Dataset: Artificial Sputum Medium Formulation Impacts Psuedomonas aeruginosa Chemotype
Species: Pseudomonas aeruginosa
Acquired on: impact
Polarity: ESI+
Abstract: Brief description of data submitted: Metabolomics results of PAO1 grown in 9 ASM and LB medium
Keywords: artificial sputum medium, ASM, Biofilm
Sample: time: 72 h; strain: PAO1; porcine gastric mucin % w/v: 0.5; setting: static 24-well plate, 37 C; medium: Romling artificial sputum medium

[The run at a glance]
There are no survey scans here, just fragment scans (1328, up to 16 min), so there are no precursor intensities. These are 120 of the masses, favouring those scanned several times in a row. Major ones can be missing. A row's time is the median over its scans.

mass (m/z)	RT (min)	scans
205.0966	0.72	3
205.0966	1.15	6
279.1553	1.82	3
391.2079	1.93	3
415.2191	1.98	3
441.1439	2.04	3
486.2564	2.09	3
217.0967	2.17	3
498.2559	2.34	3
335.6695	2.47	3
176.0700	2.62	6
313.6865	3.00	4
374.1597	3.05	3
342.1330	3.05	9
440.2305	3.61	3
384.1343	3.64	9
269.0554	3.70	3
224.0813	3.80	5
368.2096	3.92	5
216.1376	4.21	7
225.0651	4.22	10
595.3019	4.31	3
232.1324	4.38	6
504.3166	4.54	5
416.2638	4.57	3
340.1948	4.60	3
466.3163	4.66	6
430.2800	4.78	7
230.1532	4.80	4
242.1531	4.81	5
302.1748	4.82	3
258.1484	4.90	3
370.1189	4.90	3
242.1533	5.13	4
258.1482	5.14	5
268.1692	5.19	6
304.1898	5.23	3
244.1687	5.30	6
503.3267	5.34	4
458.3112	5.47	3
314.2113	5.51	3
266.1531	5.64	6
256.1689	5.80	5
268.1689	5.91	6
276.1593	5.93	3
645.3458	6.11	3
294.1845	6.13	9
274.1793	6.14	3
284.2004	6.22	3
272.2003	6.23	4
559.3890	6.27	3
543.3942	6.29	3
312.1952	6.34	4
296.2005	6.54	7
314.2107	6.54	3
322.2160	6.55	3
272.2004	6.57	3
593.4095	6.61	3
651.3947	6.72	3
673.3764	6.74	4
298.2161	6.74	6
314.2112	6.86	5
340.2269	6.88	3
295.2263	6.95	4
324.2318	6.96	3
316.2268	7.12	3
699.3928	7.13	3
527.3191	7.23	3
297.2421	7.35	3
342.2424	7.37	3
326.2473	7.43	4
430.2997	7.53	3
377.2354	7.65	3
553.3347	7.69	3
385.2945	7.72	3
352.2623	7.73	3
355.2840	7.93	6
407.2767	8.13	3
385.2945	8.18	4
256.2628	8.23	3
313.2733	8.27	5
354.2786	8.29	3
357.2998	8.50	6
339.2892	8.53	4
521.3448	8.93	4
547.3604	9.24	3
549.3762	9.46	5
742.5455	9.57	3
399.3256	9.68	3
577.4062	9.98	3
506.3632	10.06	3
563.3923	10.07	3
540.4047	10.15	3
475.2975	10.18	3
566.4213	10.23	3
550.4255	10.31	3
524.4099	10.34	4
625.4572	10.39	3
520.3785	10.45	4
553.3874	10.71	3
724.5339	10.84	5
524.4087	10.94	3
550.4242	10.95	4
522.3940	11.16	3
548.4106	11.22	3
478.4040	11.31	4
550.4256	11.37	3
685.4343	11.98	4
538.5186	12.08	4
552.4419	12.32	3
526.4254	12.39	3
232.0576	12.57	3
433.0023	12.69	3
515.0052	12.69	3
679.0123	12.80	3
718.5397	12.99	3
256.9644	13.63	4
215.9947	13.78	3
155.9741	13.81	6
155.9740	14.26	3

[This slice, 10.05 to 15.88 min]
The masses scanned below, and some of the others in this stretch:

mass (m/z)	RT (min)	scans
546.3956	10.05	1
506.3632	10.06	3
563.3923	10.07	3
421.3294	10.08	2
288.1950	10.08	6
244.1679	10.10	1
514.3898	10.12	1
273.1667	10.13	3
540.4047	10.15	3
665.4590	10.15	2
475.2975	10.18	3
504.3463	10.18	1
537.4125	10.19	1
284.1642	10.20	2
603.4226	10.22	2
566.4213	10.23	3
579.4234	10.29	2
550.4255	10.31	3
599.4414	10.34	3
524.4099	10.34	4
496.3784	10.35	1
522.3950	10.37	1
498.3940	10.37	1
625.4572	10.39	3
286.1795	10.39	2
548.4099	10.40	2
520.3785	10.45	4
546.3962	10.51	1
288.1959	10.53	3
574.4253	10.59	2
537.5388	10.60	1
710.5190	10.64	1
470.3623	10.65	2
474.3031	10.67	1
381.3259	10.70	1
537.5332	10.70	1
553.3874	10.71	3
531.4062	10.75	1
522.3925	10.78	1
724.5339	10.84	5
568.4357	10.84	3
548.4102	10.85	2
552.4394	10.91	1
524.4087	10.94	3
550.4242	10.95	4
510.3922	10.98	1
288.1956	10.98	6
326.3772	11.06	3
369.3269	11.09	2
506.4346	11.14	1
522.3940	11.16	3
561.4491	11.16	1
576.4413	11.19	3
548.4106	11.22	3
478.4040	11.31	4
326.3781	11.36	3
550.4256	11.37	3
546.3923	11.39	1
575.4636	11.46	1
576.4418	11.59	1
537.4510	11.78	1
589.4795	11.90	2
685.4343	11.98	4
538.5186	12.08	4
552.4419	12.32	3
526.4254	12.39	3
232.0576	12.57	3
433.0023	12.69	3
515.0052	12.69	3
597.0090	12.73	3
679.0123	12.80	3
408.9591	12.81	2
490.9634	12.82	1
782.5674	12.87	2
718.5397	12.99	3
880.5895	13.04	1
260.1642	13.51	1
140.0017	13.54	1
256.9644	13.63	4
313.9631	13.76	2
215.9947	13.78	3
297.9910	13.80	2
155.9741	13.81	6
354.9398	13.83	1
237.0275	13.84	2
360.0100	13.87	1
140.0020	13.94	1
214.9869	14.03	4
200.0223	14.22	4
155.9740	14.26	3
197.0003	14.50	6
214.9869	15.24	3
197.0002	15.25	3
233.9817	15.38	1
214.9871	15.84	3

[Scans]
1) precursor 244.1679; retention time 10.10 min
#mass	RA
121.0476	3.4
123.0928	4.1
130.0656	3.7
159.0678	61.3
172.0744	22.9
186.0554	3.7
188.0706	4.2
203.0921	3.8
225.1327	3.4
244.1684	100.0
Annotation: [M+H]+ of C16H21NO; a weak lead is HHQ, CCCCCCCc1cc(=O)c2ccccc2[nH]1 or something close to it. This scan alone may not settle the call. Estimated probability 0.63.
Possible structures for C16H21NO [M+H]+ (probability): HHQ, CCCCCCCc1cc(=O)c2ccccc2[nH]1, p=33%; 2-(5-methylhexyl)-1H-quinolin-4-one, CC(C)CCCCc1cc(=O)c2ccccc2[nH]1, p=5%; something else, p=62%
Assigned peaks: 244.1684 = C16H22NO+ precursor; 159.0678 = C10H9NO+•; 130.0656 = C9H8N+ (C7H14O lost)

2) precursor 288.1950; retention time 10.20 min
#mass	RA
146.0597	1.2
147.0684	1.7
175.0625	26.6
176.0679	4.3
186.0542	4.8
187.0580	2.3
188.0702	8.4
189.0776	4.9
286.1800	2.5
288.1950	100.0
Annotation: Composition C18H26NO2+; not identified further. Estimated probability 1.00. Class: Quinolines and derivatives.
Assigned peaks: 288.1950 = C18H26NO2+ precursor; 189.0776 = C11H11NO2+•; 188.0702 = C11H10NO2+ (C7H16 lost); 175.0625 = C10H9NO2+•; 146.0597 = C9H8NO+ (C9H18O lost)

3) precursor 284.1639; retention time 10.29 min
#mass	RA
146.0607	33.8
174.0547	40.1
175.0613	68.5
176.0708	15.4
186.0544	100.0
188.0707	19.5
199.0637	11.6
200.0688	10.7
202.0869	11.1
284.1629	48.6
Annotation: Tentative composition C18H22NO2+. The call may need more than this one scan. Estimated probability 0.70.
Possible structures for C18H21NO2 [M+H]+ (probability): CCCCCC=CC=Cc1cc(=O)c2ccccc2n1O (in silico), p=10%; something else, p=90%
Assigned peaks: 284.1629 = C18H22NO2+ precursor; 202.0869 = C12H12NO2+ (C6H10 lost); 188.0707 = C11H10NO2+ (C7H12 lost); 186.0544 = C11H8NO2+ (C7H14 lost); 176.0708 = C10H10NO2+ (C8H12 lost); 174.0547 = C10H8NO2+ (C8H14 lost); 146.0607 = C9H8NO+ (C9H14O lost)

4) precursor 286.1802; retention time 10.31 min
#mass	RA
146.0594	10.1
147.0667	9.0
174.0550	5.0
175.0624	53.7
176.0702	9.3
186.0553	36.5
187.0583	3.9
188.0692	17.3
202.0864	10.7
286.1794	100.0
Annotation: C18H24NO2+; most likely C18H23NO2 as [M+H]+. No structure assigned. Estimated probability 0.94. Class: Quinolines and derivatives.
Assigned peaks: 286.1794 = C18H24NO2+ precursor; 202.0864 = C12H12NO2+ (C6H12 lost); 186.0553 = C11H8NO2+ (C7H16 lost); 176.0702 = C10H10NO2+ (C8H14 lost); 175.0624 = C10H9NO2+•; 174.0550 = C10H8NO2+ (C8H16 lost); 147.0667 = C9H9NO+•; 146.0594 = C9H8NO+ (C9H16O lost)

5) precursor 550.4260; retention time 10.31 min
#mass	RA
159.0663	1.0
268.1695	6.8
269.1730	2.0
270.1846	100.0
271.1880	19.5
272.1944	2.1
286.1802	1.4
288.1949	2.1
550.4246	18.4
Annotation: Tentative composition C36H56NO3+. Estimated probability 0.53.
Possible structures for C36H55NO3 [M+H]+ (probability): CCCCCC=CCC=CCCCCCCCC(=O)OCCCCCCCCCc1cc(=O)c2ccccc2[nH]1 (in silico), p=11%; something else, p=89%
Assigned peaks: 550.4246 = C36H56NO3+ precursor; 270.1846 = C18H24NO+; 268.1695 = C18H22NO+

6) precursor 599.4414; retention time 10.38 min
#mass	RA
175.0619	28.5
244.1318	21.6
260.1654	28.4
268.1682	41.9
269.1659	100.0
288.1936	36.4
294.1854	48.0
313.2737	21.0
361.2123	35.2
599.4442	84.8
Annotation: Tentative formulas, best first: C36H59N2O5+ 0.16. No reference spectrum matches.

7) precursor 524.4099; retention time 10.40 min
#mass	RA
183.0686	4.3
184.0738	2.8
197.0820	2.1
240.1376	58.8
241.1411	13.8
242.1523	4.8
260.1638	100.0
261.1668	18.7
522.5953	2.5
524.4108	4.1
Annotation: Tentative composition C34H54NO3+. This scan alone may not settle the call. Estimated probability 0.72.
Assigned peaks: 524.4108 = C34H54NO3+ precursor; 260.1638 = C16H22NO2+; 242.1523 = C16H20NO+; 240.1376 = C16H18NO+

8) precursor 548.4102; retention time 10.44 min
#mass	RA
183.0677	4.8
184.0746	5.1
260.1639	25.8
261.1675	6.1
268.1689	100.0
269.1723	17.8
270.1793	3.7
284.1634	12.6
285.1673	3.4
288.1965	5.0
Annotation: Tentative composition C36H54NO3+. Estimated probability 0.50.
Assigned peaks: 288.1965 = C18H26NO2+; 284.1634 = C18H22NO2+; 268.1689 = C18H22NO+; 260.1639 = C16H22NO2+

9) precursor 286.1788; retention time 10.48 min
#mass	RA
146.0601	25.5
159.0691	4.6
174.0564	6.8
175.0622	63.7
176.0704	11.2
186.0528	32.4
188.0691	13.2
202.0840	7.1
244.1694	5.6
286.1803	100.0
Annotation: C18H24NO2+; most likely C18H23NO2 as [M+H]+. No structure assigned. This scan alone may not settle the call. Estimated probability 0.74.
Assigned peaks: 286.1803 = C18H24NO2+ precursor; 244.1694 = C16H22NO+ (C2H2O lost); 176.0704 = C10H10NO2+ (C8H14 lost); 175.0622 = C10H9NO2+•; 146.0601 = C9H8NO+ (C9H16O lost)

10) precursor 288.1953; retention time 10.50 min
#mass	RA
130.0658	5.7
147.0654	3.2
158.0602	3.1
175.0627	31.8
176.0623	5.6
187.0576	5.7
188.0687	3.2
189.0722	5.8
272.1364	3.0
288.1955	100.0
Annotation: Composition C18H26NO2+; not identified further. This scan alone may not settle the call. Estimated probability 0.94.
Assigned peaks: 288.1955 = C18H26NO2+ precursor; 175.0627 = C10H9NO2+•; 158.0602 = C10H8NO+ (C8H18O lost); 130.0658 = C9H8N+ (C9H18O2 lost)

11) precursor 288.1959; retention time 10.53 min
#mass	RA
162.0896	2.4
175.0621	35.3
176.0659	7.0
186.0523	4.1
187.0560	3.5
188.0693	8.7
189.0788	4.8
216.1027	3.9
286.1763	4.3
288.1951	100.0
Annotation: Composition C18H26NO2+; not identified further. Estimated probability 0.97. Class: Quinolines and derivatives. This scan alone may not settle the call.
Assigned peaks: 288.1951 = C18H26NO2+ precursor; 216.1027 = C13H14NO2+ (C5H12 lost); 189.0788 = C11H11NO2+•; 188.0693 = C11H10NO2+ (C7H16 lost); 175.0621 = C10H9NO2+•

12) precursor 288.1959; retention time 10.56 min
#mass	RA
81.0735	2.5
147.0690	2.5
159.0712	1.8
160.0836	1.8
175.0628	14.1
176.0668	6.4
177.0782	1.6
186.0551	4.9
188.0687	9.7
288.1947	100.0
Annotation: Composition C18H26NO2+; not identified further. This scan alone may not settle the call.

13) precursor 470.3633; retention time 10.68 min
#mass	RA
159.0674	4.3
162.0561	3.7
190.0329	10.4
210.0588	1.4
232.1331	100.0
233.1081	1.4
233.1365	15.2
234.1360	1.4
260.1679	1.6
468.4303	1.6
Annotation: Tentative formulas, best first: C27H52NO3S+ 0.19. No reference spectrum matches.

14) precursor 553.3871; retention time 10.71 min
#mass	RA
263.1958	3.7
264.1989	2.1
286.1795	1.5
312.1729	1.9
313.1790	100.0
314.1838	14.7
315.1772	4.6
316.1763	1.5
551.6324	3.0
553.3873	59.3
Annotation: C30H58NaO5S+; most likely C30H58O5S as [M+Na]+. No structure assigned. Estimated probability 0.71.
Possible structures for C30H58O5S [M+Na]+ (probability): Didodecyl 3,3'-sulphinylbispropionate, CCCCCCCCCCCCOC(=O)CC[S+]([O-])CCC(=O)OCCCCCCCCCCCC, p=37%; something else, p=63%
Assigned peaks: 553.3873 = C30H58NaO5S+ precursor; 313.1790 = C15H30NaO3S+

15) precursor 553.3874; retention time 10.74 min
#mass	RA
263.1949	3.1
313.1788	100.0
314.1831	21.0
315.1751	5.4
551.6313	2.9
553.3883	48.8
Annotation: C30H58NaO5S+; most likely C30H58O5S as [M+Na]+. No structure assigned. Estimated probability 0.71.
Possible structures for C30H58O5S [M+Na]+ (probability): Didodecyl 3,3'-sulphinylbispropionate, CCCCCCCCCCCCOC(=O)CC[S+]([O-])CCC(=O)OCCCCCCCCCCCC, p=37%; something else, p=63%
Assigned peaks: 553.3883 = C30H58NaO5S+ precursor; 313.1788 = C15H30NaO3S+

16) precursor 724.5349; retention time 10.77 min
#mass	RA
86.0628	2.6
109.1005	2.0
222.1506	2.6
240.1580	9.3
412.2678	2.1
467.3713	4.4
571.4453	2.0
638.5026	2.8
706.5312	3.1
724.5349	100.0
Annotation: Low-mass fragments fit 109.1005 C8H13+. No confident formula. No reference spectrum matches.

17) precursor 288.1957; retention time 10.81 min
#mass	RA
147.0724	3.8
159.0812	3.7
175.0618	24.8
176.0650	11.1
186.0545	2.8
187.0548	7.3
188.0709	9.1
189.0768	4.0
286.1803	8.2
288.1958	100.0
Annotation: Composition C18H26NO2+; not identified further. This scan alone may not settle the call.

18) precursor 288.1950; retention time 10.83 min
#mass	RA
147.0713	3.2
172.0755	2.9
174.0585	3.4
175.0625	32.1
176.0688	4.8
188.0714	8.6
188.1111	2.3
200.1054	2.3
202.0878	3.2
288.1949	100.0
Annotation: Composition C18H26NO2+; not identified further. Estimated probability 0.98. Class: Quinolines and derivatives. This scan alone may not settle the call.
Assigned peaks: 288.1949 = C18H26NO2+ precursor; 188.0714 = C11H10NO2+ (C7H16 lost); 175.0625 = C10H9NO2+•; 172.0755 = C11H10NO+ (C7H16O lost)

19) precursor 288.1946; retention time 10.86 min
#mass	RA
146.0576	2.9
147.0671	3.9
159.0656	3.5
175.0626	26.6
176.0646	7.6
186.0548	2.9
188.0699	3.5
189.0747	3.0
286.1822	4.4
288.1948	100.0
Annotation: Composition C18H26NO2+; not identified further. Estimated probability 0.98. Class: Quinolines and derivatives. This scan alone may not settle the call.
Assigned peaks: 288.1948 = C18H26NO2+ precursor; 188.0699 = C11H10NO2+ (C7H16 lost); 175.0626 = C10H9NO2+•; 147.0671 = C9H9NO+•

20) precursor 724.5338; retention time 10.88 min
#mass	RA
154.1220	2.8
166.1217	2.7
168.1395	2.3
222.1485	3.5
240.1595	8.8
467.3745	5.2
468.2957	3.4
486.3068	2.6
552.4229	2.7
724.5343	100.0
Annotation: Tentative formulas, best first: C41H74NO9+ 0.89. The first would be C41H73NO9 as [M+H]+. Under C41H74NO9+: assigned product ions: 486.3068 C25H44NO8+, 468.2957 C25H42NO7+, 467.3745 C28H51O5+, 240.1595 C13H22NO3+, 222.1485 C13H20NO2+, 166.1217 C10H16NO+, 154.1220 C9H16NO+. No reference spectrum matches.

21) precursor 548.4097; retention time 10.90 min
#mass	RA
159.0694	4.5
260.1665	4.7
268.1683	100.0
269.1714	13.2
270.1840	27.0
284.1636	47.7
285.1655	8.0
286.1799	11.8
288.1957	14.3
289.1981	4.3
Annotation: Tentative composition C36H54NO3+. Estimated probability 0.50.
Assigned peaks: 288.1957 = C18H26NO2+; 286.1799 = C18H24NO2+; 284.1636 = C18H22NO2+; 270.1840 = C18H24NO+; 268.1683 = C18H22NO+

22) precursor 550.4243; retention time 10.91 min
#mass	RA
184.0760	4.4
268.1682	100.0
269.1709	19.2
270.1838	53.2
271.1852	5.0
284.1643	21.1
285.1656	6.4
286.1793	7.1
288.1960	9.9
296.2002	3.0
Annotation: Tentative composition C36H56NO3+. Estimated probability 0.69.
Assigned peaks: 288.1960 = C18H26NO2+; 286.1793 = C18H24NO2+; 284.1643 = C18H22NO2+; 270.1838 = C18H24NO+; 268.1682 = C18H22NO+; 184.0760 = C12H10NO+

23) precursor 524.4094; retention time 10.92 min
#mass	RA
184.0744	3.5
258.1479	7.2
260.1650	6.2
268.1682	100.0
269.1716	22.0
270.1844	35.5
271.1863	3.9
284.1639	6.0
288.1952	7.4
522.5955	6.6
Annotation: Tentative composition C34H54NO3+. Estimated probability 0.66.
Assigned peaks: 288.1952 = C18H26NO2+; 284.1639 = C18H22NO2+; 270.1844 = C18H24NO+; 268.1682 = C18H22NO+; 260.1650 = C16H22NO2+; 258.1479 = C16H20NO2+

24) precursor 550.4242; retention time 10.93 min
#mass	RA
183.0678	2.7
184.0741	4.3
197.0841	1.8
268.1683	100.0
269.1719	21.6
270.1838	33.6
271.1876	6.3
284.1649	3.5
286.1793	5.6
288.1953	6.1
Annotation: Tentative composition C36H56NO3+. Estimated probability 0.69.
Assigned peaks: 288.1953 = C18H26NO2+; 286.1793 = C18H24NO2+; 270.1838 = C18H24NO+; 268.1683 = C18H22NO+

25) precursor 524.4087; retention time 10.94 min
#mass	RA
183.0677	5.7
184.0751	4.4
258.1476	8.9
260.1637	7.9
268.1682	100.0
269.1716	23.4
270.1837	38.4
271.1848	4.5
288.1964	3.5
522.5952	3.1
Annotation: Tentative composition C34H54NO3+. Estimated probability 0.66.
Assigned peaks: 270.1837 = C18H24NO+; 268.1682 = C18H22NO+; 260.1637 = C16H22NO2+; 258.1476 = C16H20NO2+; 184.0751 = C12H10NO+

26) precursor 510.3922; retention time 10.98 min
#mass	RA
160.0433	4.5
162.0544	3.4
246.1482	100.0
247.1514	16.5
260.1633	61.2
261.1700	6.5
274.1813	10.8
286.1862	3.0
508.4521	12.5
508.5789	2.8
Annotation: Tentative composition C33H52NO3+. Estimated probability 0.54.
Assigned peaks: 274.1813 = C17H24NO2+; 260.1633 = C16H22NO2+; 246.1482 = C15H20NO2+

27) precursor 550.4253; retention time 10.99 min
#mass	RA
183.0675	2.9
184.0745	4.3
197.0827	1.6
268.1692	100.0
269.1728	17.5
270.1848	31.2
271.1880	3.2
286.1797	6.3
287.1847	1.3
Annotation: Tentative composition C36H56NO3+. Estimated probability 0.69.
Assigned peaks: 286.1797 = C18H24NO2+; 270.1848 = C18H24NO+; 268.1692 = C18H22NO+

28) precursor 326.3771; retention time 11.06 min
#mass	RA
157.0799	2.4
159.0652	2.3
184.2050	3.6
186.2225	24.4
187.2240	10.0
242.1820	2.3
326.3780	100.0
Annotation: Composition C22H48N+; not identified further. This scan alone may not settle the call.

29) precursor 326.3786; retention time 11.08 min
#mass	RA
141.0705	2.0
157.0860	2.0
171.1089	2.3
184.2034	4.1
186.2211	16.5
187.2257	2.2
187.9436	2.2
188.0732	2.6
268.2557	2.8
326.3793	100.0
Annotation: [M]+ of C22H48N; a weak lead is Didecyl-dimethylammonium, CCCCCCCCCC[N+](C)(C)CCCCCCCCCC or something close to it.

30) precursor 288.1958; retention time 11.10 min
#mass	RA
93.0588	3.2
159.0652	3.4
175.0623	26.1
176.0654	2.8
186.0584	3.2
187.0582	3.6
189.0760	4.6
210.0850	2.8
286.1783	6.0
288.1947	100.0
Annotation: Tentative composition C18H26NO2+.

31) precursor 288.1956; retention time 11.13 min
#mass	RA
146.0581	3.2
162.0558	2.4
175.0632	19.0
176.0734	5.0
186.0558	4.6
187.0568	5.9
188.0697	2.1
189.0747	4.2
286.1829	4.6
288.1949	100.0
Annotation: Composition C18H26NO2+; not identified further.

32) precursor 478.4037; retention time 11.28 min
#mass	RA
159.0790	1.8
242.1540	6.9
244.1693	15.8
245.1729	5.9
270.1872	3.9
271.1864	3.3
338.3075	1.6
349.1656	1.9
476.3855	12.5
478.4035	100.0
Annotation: Tentative formulas, best first: C33H52NO+ 0.45. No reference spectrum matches.

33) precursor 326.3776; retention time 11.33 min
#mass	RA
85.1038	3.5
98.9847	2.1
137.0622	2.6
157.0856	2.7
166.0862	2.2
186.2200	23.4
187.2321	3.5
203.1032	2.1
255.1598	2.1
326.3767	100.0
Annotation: Tentative composition C22H48N+.

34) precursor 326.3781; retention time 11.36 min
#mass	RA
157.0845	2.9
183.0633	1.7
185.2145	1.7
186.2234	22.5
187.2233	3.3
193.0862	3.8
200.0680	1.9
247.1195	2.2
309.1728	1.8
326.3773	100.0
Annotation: Composition C22H48N+; not identified further. This scan alone may not settle the call.

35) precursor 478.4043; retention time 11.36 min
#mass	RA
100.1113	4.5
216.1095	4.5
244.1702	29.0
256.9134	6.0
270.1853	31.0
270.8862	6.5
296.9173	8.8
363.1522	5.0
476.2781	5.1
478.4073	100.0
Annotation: Low-mass fragments fit 100.1113 C6H14N+. Tentative formulas, best first: C33H52NO+ 0.31. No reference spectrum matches.

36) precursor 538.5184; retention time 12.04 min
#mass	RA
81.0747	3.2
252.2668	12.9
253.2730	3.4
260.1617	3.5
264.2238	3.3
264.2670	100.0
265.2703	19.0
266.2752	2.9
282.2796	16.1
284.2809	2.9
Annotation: ceramide; Cer 18:1;O2/16:0; C34H67NO3; [M+H]+.
Assigned peaks: 282.2796 = C18H36NO+; 264.2670 = C18H34N+

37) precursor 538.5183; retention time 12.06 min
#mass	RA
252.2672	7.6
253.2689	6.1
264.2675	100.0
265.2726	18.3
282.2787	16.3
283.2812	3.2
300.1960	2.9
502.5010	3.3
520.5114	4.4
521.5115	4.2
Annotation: Fragments are those of a ceramide. Mass fits Cer 18:1;O2/16:0, C34H67NO3, as [M+H]+. Double-bond positions are not determined.
Assigned peaks: 282.2787 = C18H36NO+; 264.2675 = C18H34N+; 252.2672 = C17H34N+

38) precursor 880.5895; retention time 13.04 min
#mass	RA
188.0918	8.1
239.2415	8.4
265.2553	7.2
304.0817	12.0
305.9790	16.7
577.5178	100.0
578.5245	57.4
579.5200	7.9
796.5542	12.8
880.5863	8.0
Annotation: C45H87NO13P+; most likely C45H86NO13P as [M+H]+. No structure assigned. Estimated probability 0.94. Class: Glycerophospholipids.
Assigned peaks: 880.5863 = C45H87NO13P+ precursor; 578.5245 = C33H73NO4P+; 577.5178 = C37H69O4+; 304.0817 = C15H14NO6+; 188.0918 = C8H14NO4+

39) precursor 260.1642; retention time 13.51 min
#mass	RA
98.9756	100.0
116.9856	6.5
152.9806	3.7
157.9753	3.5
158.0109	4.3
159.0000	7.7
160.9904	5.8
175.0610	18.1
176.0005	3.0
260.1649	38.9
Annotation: Reads as calcium adduct ion (CaC10H26N3O2+). Estimated probability 0.60.

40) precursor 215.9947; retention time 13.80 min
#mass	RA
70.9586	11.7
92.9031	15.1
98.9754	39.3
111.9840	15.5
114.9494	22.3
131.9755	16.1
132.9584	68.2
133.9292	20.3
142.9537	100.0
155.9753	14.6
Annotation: Reads as inorganic or metal-containing ion. Estimated probability 0.80.

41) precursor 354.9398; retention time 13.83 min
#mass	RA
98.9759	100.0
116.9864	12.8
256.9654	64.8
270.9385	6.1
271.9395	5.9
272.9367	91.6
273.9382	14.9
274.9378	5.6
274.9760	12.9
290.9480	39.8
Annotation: Reads as inorganic or metal-containing ion. Estimated probability 0.80.

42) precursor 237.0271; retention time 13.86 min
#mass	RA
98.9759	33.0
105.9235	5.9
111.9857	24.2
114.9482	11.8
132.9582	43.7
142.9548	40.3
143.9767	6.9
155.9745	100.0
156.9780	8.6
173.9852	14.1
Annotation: Reads as inorganic or metal-containing ion. Estimated probability 0.80.

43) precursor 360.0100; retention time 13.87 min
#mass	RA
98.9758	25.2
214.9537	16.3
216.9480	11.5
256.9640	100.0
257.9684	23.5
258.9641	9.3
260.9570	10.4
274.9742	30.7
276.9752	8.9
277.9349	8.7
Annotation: Reads as inorganic or metal-containing ion. Estimated probability 0.80.

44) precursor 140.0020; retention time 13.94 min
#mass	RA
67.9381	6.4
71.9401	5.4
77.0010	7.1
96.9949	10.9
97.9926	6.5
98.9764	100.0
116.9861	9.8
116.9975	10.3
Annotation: Reads as inorganic or metal-containing ion. This scan alone may not settle the call. Estimated probability 0.78.

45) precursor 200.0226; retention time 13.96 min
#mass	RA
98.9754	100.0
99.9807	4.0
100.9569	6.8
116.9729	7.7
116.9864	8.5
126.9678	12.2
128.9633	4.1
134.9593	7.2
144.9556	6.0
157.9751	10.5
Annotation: Reads as inorganic or metal-containing ion. Estimated probability 0.80.

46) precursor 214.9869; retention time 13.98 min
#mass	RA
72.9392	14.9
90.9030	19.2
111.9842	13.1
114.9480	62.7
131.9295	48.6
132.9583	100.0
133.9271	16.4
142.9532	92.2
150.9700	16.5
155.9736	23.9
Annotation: Reads as inorganic or metal-containing ion. Estimated probability 0.80.

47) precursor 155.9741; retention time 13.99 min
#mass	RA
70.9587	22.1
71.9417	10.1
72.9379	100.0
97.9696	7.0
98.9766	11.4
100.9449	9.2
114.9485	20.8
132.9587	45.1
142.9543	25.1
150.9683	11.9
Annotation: Reads as inorganic or metal-containing ion. Estimated probability 0.80.

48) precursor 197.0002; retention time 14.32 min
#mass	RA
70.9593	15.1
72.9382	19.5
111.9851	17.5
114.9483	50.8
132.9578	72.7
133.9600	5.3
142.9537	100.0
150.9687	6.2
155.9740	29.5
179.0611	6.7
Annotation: Reads as inorganic or metal-containing ion. Estimated probability 0.80.

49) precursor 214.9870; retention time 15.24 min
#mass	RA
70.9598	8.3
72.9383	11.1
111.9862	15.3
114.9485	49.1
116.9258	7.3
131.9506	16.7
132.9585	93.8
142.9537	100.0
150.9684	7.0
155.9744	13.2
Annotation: Reads as inorganic or metal-containing ion. Estimated probability 0.80.

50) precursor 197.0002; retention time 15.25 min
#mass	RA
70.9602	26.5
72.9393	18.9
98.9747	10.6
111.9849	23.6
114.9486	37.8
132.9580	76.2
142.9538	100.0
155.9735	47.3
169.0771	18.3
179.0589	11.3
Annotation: Reads as inorganic or metal-containing ion. Estimated probability 0.80.

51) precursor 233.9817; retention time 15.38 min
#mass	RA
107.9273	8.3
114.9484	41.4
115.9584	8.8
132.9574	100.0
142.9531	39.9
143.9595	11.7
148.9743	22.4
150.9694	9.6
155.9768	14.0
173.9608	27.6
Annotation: Reads as inorganic or metal-containing ion. This scan alone may not settle the call. Estimated probability 0.78.

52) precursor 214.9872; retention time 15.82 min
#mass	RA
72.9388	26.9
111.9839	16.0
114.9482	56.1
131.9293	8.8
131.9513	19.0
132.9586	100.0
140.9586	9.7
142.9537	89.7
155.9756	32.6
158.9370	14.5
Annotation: Reads as inorganic or metal-containing ion. Estimated probability 0.80.

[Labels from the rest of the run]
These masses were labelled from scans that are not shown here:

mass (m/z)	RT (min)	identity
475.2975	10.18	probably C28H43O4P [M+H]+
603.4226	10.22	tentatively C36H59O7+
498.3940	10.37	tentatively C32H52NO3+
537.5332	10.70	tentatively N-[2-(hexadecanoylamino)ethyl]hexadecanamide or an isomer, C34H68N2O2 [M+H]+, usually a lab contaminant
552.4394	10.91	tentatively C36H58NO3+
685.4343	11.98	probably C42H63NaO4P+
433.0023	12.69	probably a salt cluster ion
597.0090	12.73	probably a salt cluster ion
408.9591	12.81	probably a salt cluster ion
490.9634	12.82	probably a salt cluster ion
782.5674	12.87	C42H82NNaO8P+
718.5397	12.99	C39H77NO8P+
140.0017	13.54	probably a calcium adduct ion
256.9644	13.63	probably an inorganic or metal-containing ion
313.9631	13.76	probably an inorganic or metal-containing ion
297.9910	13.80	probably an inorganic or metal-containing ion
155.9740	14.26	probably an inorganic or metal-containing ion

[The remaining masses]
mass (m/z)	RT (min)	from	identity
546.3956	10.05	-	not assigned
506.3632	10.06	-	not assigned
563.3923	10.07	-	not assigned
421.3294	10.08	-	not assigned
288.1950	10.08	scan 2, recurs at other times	C18H26NO2+ (perhaps background, or a peak's tail)
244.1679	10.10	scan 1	tentatively HHQ or an isomer, C16H21NO [M+H]+
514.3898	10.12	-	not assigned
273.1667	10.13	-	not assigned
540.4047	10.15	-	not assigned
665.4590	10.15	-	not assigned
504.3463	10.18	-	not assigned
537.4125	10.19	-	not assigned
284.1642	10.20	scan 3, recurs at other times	tentatively C18H22NO2+ (perhaps background, or a peak's tail)
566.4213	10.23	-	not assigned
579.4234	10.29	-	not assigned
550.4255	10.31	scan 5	tentatively C36H56NO3+
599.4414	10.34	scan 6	not assigned
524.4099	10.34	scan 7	tentatively C34H54NO3+
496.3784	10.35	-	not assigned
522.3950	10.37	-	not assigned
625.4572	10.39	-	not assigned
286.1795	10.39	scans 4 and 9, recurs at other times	probably C18H23NO2 [M+H]+ (perhaps background, or a peak's tail)
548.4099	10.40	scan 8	tentatively C36H54NO3+
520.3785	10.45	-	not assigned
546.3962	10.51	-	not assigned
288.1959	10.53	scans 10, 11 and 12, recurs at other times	probably C18H26NO2+ (perhaps background, or a peak's tail)
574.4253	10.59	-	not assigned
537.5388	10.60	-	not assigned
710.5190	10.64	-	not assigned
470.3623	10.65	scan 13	not assigned
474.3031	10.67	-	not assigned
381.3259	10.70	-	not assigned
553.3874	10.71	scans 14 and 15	probably C30H58O5S [M+Na]+
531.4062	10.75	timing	probably [M+H]+ of the molecule that gives 553.3874 (C30H58O5S)
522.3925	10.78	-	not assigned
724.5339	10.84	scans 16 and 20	not assigned
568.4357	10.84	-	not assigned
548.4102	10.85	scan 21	tentatively C36H54NO3+
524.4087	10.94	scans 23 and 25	tentatively C34H54NO3+
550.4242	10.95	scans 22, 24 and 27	tentatively C36H56NO3+
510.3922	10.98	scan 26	tentatively C33H52NO3+
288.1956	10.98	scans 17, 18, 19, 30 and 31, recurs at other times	probably C18H26NO2+ (perhaps background, or a peak's tail)
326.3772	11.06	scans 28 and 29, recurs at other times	tentatively Didecyl-dimethylammonium or an isomer, C22H48N [M]+, usually a lab contaminant (perhaps background, or a peak's tail)
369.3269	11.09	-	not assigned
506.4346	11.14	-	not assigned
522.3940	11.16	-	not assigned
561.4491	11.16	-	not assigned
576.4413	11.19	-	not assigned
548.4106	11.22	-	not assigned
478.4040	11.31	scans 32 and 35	not assigned
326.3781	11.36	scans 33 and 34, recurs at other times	tentatively C22H48N+ (perhaps background, or a peak's tail)
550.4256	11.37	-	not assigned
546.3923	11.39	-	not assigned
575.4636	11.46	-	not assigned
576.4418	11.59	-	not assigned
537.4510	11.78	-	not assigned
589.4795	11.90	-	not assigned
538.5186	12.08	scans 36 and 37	Cer 18:1;O2/16:0, C34H67NO3 [M+H]+
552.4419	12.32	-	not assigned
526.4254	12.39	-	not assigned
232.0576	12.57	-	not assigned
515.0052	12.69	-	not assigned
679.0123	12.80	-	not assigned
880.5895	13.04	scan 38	probably C45H86NO13P [M+H]+
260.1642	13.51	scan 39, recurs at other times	probably a calcium adduct ion (perhaps background, or a peak's tail)
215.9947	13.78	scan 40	probably an inorganic or metal-containing ion
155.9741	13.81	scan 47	probably an inorganic or metal-containing ion
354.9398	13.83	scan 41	probably an inorganic or metal-containing ion
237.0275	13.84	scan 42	probably an inorganic or metal-containing ion
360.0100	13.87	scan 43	probably an inorganic or metal-containing ion
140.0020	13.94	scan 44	probably an inorganic or metal-containing ion
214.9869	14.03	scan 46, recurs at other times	probably an inorganic or metal-containing ion (perhaps background, or a peak's tail)
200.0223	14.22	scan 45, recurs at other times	probably an inorganic or metal-containing ion (perhaps background, or a peak's tail)
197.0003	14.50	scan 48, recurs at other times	probably an inorganic or metal-containing ion (perhaps background, or a peak's tail)
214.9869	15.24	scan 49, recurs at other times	probably an inorganic or metal-containing ion (perhaps background, or a peak's tail)
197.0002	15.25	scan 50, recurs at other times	probably an inorganic or metal-containing ion (perhaps background, or a peak's tail)
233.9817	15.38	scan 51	probably an inorganic or metal-containing ion
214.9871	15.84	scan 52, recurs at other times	probably an inorganic or metal-containing ion (perhaps background, or a peak's tail)

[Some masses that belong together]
- At 10.71 min, 2 masses probably come from one molecule, C30H58O5S: 553.3874 [M+Na]+ and 531.4062 [M+H]+.